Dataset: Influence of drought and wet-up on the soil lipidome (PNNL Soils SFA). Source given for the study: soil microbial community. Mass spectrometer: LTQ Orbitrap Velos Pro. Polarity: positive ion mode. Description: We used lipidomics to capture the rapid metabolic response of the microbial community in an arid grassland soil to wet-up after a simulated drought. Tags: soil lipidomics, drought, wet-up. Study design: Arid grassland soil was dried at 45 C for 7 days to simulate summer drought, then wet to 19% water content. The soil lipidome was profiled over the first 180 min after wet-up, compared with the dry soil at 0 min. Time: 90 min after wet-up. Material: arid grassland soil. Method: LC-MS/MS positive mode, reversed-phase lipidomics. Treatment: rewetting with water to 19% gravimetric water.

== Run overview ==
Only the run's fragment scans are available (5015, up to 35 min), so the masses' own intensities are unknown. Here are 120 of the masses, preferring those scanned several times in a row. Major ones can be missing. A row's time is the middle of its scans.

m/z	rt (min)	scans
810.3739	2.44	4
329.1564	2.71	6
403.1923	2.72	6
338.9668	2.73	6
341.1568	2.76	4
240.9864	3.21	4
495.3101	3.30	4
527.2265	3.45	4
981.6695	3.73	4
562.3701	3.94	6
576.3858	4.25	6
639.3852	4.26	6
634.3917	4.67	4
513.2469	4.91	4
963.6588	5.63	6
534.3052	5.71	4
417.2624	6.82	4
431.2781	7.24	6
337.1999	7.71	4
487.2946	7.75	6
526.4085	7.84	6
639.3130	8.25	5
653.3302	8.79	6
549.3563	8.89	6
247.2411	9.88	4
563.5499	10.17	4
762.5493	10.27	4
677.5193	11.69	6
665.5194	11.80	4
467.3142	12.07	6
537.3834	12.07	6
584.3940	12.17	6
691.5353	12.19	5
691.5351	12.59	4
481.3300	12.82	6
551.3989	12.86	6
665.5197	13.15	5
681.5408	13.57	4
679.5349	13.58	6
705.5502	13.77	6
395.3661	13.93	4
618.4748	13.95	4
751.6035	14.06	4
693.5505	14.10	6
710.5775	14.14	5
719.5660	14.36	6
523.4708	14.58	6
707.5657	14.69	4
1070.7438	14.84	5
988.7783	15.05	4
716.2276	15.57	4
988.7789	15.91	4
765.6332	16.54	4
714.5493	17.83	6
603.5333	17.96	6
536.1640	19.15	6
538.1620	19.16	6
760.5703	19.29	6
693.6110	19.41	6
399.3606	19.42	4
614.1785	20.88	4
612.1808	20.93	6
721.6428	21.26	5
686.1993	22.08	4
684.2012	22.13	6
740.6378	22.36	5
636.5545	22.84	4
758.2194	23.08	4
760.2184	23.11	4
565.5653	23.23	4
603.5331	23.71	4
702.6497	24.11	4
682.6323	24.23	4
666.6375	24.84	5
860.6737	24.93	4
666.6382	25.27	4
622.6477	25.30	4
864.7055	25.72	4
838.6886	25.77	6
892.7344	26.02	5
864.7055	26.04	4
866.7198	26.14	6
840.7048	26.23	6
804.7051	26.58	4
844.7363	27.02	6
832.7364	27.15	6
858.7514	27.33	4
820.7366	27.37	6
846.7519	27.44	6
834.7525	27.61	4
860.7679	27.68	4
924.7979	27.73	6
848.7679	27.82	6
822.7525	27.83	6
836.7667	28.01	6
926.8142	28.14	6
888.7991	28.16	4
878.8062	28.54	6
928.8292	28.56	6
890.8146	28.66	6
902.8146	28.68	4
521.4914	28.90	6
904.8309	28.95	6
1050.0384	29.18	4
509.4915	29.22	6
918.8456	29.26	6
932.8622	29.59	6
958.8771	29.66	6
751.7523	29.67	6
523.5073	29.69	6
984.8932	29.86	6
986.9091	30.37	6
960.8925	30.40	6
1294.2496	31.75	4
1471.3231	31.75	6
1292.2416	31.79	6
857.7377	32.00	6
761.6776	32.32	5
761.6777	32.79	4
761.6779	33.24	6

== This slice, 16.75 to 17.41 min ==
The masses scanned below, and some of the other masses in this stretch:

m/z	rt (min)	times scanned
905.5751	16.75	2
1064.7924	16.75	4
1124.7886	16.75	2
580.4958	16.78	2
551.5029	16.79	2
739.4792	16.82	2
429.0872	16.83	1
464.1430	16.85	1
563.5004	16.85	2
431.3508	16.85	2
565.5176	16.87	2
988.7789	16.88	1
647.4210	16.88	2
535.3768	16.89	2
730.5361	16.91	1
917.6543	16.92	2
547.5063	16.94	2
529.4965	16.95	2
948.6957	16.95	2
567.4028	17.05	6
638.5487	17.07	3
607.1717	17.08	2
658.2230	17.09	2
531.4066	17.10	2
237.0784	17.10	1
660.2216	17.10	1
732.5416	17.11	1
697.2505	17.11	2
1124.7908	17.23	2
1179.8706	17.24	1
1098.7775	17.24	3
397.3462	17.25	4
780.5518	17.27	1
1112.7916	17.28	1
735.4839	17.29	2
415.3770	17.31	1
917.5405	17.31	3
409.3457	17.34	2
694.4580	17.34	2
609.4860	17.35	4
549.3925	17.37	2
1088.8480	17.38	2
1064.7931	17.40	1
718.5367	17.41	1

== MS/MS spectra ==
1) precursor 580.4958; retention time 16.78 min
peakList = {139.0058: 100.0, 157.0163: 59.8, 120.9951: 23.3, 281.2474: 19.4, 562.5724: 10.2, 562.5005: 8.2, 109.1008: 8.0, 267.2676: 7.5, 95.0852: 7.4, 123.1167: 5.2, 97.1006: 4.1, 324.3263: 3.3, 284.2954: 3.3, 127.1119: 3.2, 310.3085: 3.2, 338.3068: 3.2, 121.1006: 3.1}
Low-mass fragments fit 123.1167 C9H15+, 109.1008 C8H13+, 95.0852 C7H11+.

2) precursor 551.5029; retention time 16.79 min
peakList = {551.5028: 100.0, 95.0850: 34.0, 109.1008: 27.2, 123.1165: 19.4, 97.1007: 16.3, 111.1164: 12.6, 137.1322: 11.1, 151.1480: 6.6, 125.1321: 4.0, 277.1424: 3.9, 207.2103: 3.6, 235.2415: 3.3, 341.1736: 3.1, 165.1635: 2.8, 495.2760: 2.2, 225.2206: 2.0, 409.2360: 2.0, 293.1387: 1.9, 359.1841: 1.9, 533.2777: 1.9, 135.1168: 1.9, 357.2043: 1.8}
Composition C35H67O4+; not identified further. Estimated probability 1.00.
Assigned peaks: 551.5028 precursor; 235.2415 C17H31+; 225.2206 C15H29O+; 207.2103 C15H27+; 165.1635 C12H21+; 151.1480 C11H19+; 137.1322 C10H17+; 135.1168 C10H15+; 125.1321 C9H17+; 123.1165 C9H15+; 111.1164 C8H15+; 109.1008 C8H13+; 97.1007 C7H13+; 95.0850 C7H11+

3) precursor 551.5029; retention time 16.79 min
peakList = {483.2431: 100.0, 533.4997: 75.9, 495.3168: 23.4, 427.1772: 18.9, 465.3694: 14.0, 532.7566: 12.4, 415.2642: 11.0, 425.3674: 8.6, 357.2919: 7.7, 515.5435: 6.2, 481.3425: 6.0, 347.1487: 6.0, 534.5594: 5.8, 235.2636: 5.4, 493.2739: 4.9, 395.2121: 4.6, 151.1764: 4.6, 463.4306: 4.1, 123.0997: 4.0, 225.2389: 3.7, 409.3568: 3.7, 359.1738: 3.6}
Composition C35H67O4+; not identified further. This scan alone may not settle the call.

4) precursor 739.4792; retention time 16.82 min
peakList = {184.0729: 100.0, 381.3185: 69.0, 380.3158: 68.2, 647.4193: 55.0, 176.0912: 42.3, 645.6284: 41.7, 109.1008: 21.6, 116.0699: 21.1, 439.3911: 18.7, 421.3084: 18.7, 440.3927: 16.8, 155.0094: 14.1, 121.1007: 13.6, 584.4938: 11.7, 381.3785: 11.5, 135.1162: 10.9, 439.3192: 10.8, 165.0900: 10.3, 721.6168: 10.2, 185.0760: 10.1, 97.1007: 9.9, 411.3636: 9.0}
Low-mass fragments fit 135.1162 C10H15+, 121.1007 C9H13+, 116.0699 C5H10NO2+, 109.1008 C8H13+, 97.1007 C7H13+.

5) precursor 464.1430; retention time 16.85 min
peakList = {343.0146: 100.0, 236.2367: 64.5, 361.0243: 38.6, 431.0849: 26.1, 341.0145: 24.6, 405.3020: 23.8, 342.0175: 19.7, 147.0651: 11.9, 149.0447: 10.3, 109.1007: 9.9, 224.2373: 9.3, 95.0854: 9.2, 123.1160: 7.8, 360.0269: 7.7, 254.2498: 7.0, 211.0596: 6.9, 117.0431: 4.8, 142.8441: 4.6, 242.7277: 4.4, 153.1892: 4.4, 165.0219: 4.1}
Low-mass fragments fit 123.1160 C9H15+, 109.1007 C8H13+, 95.0854 C7H11+.

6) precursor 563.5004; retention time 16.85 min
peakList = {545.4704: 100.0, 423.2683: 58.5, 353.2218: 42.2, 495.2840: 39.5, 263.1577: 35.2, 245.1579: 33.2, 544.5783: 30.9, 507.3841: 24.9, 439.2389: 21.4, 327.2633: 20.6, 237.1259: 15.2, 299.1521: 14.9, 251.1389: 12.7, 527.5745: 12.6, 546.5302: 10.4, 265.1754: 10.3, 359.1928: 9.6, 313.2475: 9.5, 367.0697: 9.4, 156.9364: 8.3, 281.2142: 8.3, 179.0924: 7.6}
Composition C36H67O4+; not identified further. This scan alone may not settle the call. Some main peaks are unassigned, so the spectrum may be mixed.

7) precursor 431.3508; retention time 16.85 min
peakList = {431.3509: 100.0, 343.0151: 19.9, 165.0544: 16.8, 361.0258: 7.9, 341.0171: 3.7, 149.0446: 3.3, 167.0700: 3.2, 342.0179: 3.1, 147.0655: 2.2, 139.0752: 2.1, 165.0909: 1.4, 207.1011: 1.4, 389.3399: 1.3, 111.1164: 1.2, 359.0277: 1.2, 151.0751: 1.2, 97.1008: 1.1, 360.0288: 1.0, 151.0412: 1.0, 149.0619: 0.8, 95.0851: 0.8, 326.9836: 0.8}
Ion formula probably C28H47O3+. The call may need more than this one scan.

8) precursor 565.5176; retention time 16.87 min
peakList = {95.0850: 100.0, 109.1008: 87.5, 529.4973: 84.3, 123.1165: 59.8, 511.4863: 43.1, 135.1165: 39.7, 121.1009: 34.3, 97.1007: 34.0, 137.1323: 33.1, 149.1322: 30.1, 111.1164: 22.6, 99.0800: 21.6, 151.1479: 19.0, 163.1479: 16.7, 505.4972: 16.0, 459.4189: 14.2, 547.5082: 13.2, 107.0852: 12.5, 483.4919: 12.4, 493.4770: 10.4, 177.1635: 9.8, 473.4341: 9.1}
Composition C36H69O4+; not identified further. Estimated probability 1.00.
Assigned peaks: 547.5082 C36H67O3+ loss of H2O; 529.4973 C36H65O2+ loss of 2 H2O; 511.4863 C36H63O+ loss of 3 H2O; 505.4972 C34H65O2+ loss of C2H4O2; 493.4770 C36H61+; 483.4919 C35H63+; 177.1635 C13H21+; 163.1479 C12H19+; 151.1479 C11H19+; 149.1322 C11H17+; 137.1323 C10H17+; 135.1165 C10H15+; 123.1165 C9H15+; 121.1009 C9H13+; 111.1164 C8H15+; 109.1008 C8H13+; 107.0852 C8H11+; 99.0800 C6H11O+; 97.1007 C7H13+; 95.0850 C7H11+

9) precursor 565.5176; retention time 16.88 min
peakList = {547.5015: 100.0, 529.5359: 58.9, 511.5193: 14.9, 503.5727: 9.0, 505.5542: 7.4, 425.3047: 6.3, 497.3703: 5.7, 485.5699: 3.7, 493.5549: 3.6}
Ion formula probably C36H69O4+.

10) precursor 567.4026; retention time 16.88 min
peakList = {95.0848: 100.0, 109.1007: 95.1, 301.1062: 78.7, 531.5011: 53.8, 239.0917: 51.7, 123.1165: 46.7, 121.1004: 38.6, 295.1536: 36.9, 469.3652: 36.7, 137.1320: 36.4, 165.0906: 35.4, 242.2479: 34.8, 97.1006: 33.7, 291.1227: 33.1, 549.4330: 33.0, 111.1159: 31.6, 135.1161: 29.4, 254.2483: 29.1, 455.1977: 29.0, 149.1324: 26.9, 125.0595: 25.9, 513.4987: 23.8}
C36H55O5+; most likely C36H54O5 as [M+H]+. No structure assigned. This scan alone may not settle the call. Estimated probability 0.85.
Assigned peaks: 469.3652 C31H49O3+ loss of C5H6O2; 301.1062 C17H17O5+; 295.1536 C16H23O5+; 291.1227 C16H19O5+; 239.0917 C12H15O5+; 165.0906 C10H13O2+; 149.1324 C11H17+; 137.1320 C10H17+; 135.1161 C10H15+; 125.0595 C7H9O2+; 123.1165 C9H15+; 121.1004 C9H13+; 111.1159 C8H15+; 109.1007 C8H13+; 97.1006 C7H13+; 95.0848 C7H11+

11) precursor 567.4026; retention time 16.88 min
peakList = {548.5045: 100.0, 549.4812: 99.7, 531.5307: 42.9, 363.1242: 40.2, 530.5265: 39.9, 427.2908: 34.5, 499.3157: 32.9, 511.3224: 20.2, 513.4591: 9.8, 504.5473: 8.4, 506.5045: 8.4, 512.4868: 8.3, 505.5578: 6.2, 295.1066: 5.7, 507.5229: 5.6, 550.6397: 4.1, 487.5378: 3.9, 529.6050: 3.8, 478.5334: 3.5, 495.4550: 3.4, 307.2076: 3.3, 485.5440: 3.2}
Composition C36H55O5+; not identified further. This scan alone may not settle the call. Some main peaks are unassigned, so the spectrum may be mixed.

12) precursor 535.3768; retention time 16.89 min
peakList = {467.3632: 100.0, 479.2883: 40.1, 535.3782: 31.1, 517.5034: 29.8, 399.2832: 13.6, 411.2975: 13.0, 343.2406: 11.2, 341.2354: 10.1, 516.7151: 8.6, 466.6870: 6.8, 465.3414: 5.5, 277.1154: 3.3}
Ion formula probably C35H51O4+. This scan alone may not settle the call.

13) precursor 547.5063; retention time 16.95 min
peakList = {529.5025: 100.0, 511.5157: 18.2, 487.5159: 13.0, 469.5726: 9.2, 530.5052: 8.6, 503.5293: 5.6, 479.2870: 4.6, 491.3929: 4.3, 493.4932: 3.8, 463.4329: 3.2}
Ion formula probably C36H67O3+.

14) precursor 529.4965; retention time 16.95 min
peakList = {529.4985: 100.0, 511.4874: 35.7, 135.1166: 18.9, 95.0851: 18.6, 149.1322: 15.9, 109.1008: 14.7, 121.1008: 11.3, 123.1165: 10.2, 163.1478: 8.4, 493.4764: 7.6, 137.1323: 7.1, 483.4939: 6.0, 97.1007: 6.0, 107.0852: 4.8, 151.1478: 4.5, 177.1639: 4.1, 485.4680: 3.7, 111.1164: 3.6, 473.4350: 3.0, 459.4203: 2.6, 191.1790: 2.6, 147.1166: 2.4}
Ion formula probably C36H65O2+. Estimated probability 0.78.
Assigned peaks: 529.4985 precursor; 511.4874 C36H63O+ loss of H2O; 493.4764 C36H61+ loss of 2 H2O; 473.4350 C32H57O2+ loss of C4H8; 191.1790 C14H23+; 177.1639 C13H21+; 163.1478 C12H19+; 151.1478 C11H19+; 149.1322 C11H17+; 147.1166 C11H15+; 137.1323 C10H17+; 135.1166 C10H15+; 123.1165 C9H15+; 121.1008 C9H13+; 111.1164 C8H15+; 109.1008 C8H13+; 107.0852 C8H11+; 97.1007 C7H13+; 95.0851 C7H11+

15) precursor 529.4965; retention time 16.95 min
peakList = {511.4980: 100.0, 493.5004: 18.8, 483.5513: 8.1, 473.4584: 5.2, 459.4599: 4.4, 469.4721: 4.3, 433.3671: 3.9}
Ion formula probably C36H65O2+. This scan alone may not settle the call. Some main peaks are unassigned, so the spectrum may be mixed.

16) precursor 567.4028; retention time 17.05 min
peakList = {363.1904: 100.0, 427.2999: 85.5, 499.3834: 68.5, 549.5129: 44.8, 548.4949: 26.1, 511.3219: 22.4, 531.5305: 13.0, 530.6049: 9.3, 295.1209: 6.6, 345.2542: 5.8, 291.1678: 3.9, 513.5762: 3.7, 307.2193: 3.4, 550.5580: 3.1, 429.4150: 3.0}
Composition C36H55O5+; not identified further. This scan alone may not settle the call. Some main peaks are unassigned, so the spectrum may be mixed.

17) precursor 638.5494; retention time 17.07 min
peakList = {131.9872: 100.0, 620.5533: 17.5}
Likely inorganic or metal-containing ion. Estimated probability 0.65.

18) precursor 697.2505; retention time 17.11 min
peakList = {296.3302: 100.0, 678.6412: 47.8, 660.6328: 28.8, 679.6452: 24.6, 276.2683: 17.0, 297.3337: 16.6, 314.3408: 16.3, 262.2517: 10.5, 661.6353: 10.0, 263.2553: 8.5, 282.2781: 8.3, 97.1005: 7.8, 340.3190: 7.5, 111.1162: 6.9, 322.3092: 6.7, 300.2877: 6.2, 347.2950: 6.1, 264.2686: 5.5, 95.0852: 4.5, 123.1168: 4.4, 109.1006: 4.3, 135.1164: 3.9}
Low-mass fragments fit 111.1162 C8H15+, 97.1005 C7H13+.

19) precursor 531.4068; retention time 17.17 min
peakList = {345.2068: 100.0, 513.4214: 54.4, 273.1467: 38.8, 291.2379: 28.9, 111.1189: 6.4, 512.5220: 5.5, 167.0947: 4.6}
Ion formula probably C30H59O5S+. This scan alone may not settle the call.

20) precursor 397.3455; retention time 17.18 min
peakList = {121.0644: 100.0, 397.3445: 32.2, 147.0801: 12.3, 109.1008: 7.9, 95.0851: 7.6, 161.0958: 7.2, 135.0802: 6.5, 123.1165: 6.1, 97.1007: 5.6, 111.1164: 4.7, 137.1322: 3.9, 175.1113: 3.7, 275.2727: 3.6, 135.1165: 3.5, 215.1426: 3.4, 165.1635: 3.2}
Ion formula probably C28H45O+. Estimated probability 0.81.
Assigned peaks: 397.3445 precursor; 161.0958 C11H13O+; 147.0801 C10H11O+; 135.0802 C9H11O+; 123.1165 C9H15+; 121.0644 C8H9O+; 111.1164 C8H15+; 109.1008 C8H13+; 97.1007 C7H13+; 95.0851 C7H11+

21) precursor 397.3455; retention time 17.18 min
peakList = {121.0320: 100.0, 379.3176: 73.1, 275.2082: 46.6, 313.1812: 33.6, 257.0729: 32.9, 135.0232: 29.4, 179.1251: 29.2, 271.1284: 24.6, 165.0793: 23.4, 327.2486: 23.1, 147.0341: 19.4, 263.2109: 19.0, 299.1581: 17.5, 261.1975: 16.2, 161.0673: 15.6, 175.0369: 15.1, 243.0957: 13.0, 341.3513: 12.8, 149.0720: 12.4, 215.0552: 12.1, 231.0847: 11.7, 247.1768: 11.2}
Ion formula probably C28H45O+. This scan alone may not settle the call. Some main peaks are unassigned, so the spectrum may be mixed.

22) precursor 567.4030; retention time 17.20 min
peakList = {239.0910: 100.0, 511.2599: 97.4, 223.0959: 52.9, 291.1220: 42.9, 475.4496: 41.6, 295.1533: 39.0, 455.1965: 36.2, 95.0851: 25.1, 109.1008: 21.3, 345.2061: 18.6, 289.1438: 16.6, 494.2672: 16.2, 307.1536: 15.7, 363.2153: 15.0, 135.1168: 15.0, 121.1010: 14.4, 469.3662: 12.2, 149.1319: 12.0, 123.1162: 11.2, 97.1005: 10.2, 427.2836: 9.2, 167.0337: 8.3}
C36H55O5+; most likely C36H54O5 as [M+H]+. No structure assigned. Estimated probability 0.77.
Assigned peaks: 469.3662 C31H49O3+ loss of C5H6O2; 427.2836 C27H39O4+; 363.2153 C21H31O5+; 345.2061 C21H29O4+; 307.1536 C17H23O5+; 295.1533 C16H23O5+; 291.1220 C16H19O5+; 289.1438 C17H21O4+; 239.0910 C12H15O5+; 223.0959 C12H15O4+; 167.0337 C8H7O4+; 149.1319 C11H17+; 135.1168 C10H15+; 123.1162 C9H15+; 121.1010 C9H13+; 109.1008 C8H13+; 97.1005 C7H13+; 95.0851 C7H11+

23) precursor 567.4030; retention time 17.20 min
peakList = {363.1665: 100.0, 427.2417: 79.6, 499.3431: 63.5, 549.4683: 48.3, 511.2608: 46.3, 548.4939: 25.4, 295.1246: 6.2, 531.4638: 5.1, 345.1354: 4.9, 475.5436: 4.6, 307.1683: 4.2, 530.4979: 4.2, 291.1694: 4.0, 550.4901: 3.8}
Ion formula probably C36H55O5+. This scan alone may not settle the call. Some main peaks are unassigned, so the spectrum may be mixed.

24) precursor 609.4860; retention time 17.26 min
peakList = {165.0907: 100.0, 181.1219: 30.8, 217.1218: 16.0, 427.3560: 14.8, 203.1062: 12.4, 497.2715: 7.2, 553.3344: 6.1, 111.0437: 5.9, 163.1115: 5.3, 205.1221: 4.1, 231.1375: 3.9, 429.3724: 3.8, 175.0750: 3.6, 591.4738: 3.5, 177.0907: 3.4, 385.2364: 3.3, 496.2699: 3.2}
Ion formula probably C40H65O4+. Estimated probability 0.81.
Assigned peaks: 427.3560 C29H47O2+; 217.1218 C14H17O2+; 205.1221 C13H17O2+; 203.1062 C13H15O2+; 181.1219 C11H17O2+; 165.0907 C10H13O2+; 163.1115 C11H15O+; 111.0437 C6H7O2+

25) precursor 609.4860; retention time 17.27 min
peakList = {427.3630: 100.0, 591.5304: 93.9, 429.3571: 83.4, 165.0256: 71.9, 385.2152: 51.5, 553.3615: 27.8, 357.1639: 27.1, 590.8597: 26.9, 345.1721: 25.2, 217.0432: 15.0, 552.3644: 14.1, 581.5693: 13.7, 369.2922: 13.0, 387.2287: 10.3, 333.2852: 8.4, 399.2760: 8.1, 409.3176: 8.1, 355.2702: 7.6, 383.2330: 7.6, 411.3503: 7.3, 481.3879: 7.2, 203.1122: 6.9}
Ion formula probably C40H65O4+. This scan alone may not settle the call. Some main peaks are unassigned, so the spectrum may be mixed.

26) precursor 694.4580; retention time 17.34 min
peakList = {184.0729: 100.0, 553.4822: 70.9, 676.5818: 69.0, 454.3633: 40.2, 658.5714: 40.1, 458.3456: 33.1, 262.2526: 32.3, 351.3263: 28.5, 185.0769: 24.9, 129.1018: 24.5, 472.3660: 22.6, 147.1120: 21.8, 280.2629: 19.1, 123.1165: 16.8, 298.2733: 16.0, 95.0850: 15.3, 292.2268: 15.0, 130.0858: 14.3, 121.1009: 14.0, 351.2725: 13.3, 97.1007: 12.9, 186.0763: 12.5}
Low-mass fragments fit 147.1120 C6H15N2O2+, 130.0858 C6H12NO2+, 129.1018 C6H13N2O+, 123.1165 C9H15+, 121.1009 C9H13+, 97.1007 C7H13+, 95.0850 C7H11+.

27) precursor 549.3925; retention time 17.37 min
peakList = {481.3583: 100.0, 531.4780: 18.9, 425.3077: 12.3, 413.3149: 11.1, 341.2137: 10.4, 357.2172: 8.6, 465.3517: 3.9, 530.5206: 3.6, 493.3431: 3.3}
Ion formula probably C36H53O4+. This scan alone may not settle the call. Some main peaks are unassigned, so the spectrum may be mixed.

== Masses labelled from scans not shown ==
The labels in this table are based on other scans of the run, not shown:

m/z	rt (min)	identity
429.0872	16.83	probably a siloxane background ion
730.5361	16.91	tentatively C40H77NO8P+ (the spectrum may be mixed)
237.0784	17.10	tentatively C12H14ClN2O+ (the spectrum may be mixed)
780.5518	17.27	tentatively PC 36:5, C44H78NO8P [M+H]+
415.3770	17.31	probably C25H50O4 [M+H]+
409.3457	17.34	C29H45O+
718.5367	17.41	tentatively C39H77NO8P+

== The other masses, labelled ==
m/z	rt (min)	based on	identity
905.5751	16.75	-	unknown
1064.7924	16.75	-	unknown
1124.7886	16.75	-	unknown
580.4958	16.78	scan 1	unknown
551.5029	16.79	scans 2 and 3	C35H67O4+
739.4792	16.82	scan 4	unknown
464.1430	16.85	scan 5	unknown
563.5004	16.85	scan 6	probably C36H67O4+ (the spectrum may be mixed)
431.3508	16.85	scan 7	tentatively C28H47O3+
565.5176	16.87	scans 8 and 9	C36H69O4+
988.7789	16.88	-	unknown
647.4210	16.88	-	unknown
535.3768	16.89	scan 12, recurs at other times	tentatively C35H51O4+ (perhaps background, or a peak's tail)
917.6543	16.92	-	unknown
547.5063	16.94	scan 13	tentatively C36H67O3+
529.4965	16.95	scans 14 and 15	tentatively C36H65O2+
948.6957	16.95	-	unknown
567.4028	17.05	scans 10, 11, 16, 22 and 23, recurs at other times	probably C36H54O5 [M+H]+ (perhaps background, or a peak's tail)
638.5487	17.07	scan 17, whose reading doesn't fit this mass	unknown
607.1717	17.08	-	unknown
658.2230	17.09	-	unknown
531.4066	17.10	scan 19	tentatively C30H59O5S+
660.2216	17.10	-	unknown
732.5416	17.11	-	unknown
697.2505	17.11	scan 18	unknown
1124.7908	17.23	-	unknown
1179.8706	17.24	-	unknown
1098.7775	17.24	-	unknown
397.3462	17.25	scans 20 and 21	tentatively C28H45O+
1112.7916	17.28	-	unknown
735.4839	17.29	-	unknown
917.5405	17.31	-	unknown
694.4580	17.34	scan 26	unknown
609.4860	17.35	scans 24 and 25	tentatively C40H65O4+
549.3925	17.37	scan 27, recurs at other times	tentatively C36H53O4+ (the spectrum may be mixed) (perhaps background, or a peak's tail)
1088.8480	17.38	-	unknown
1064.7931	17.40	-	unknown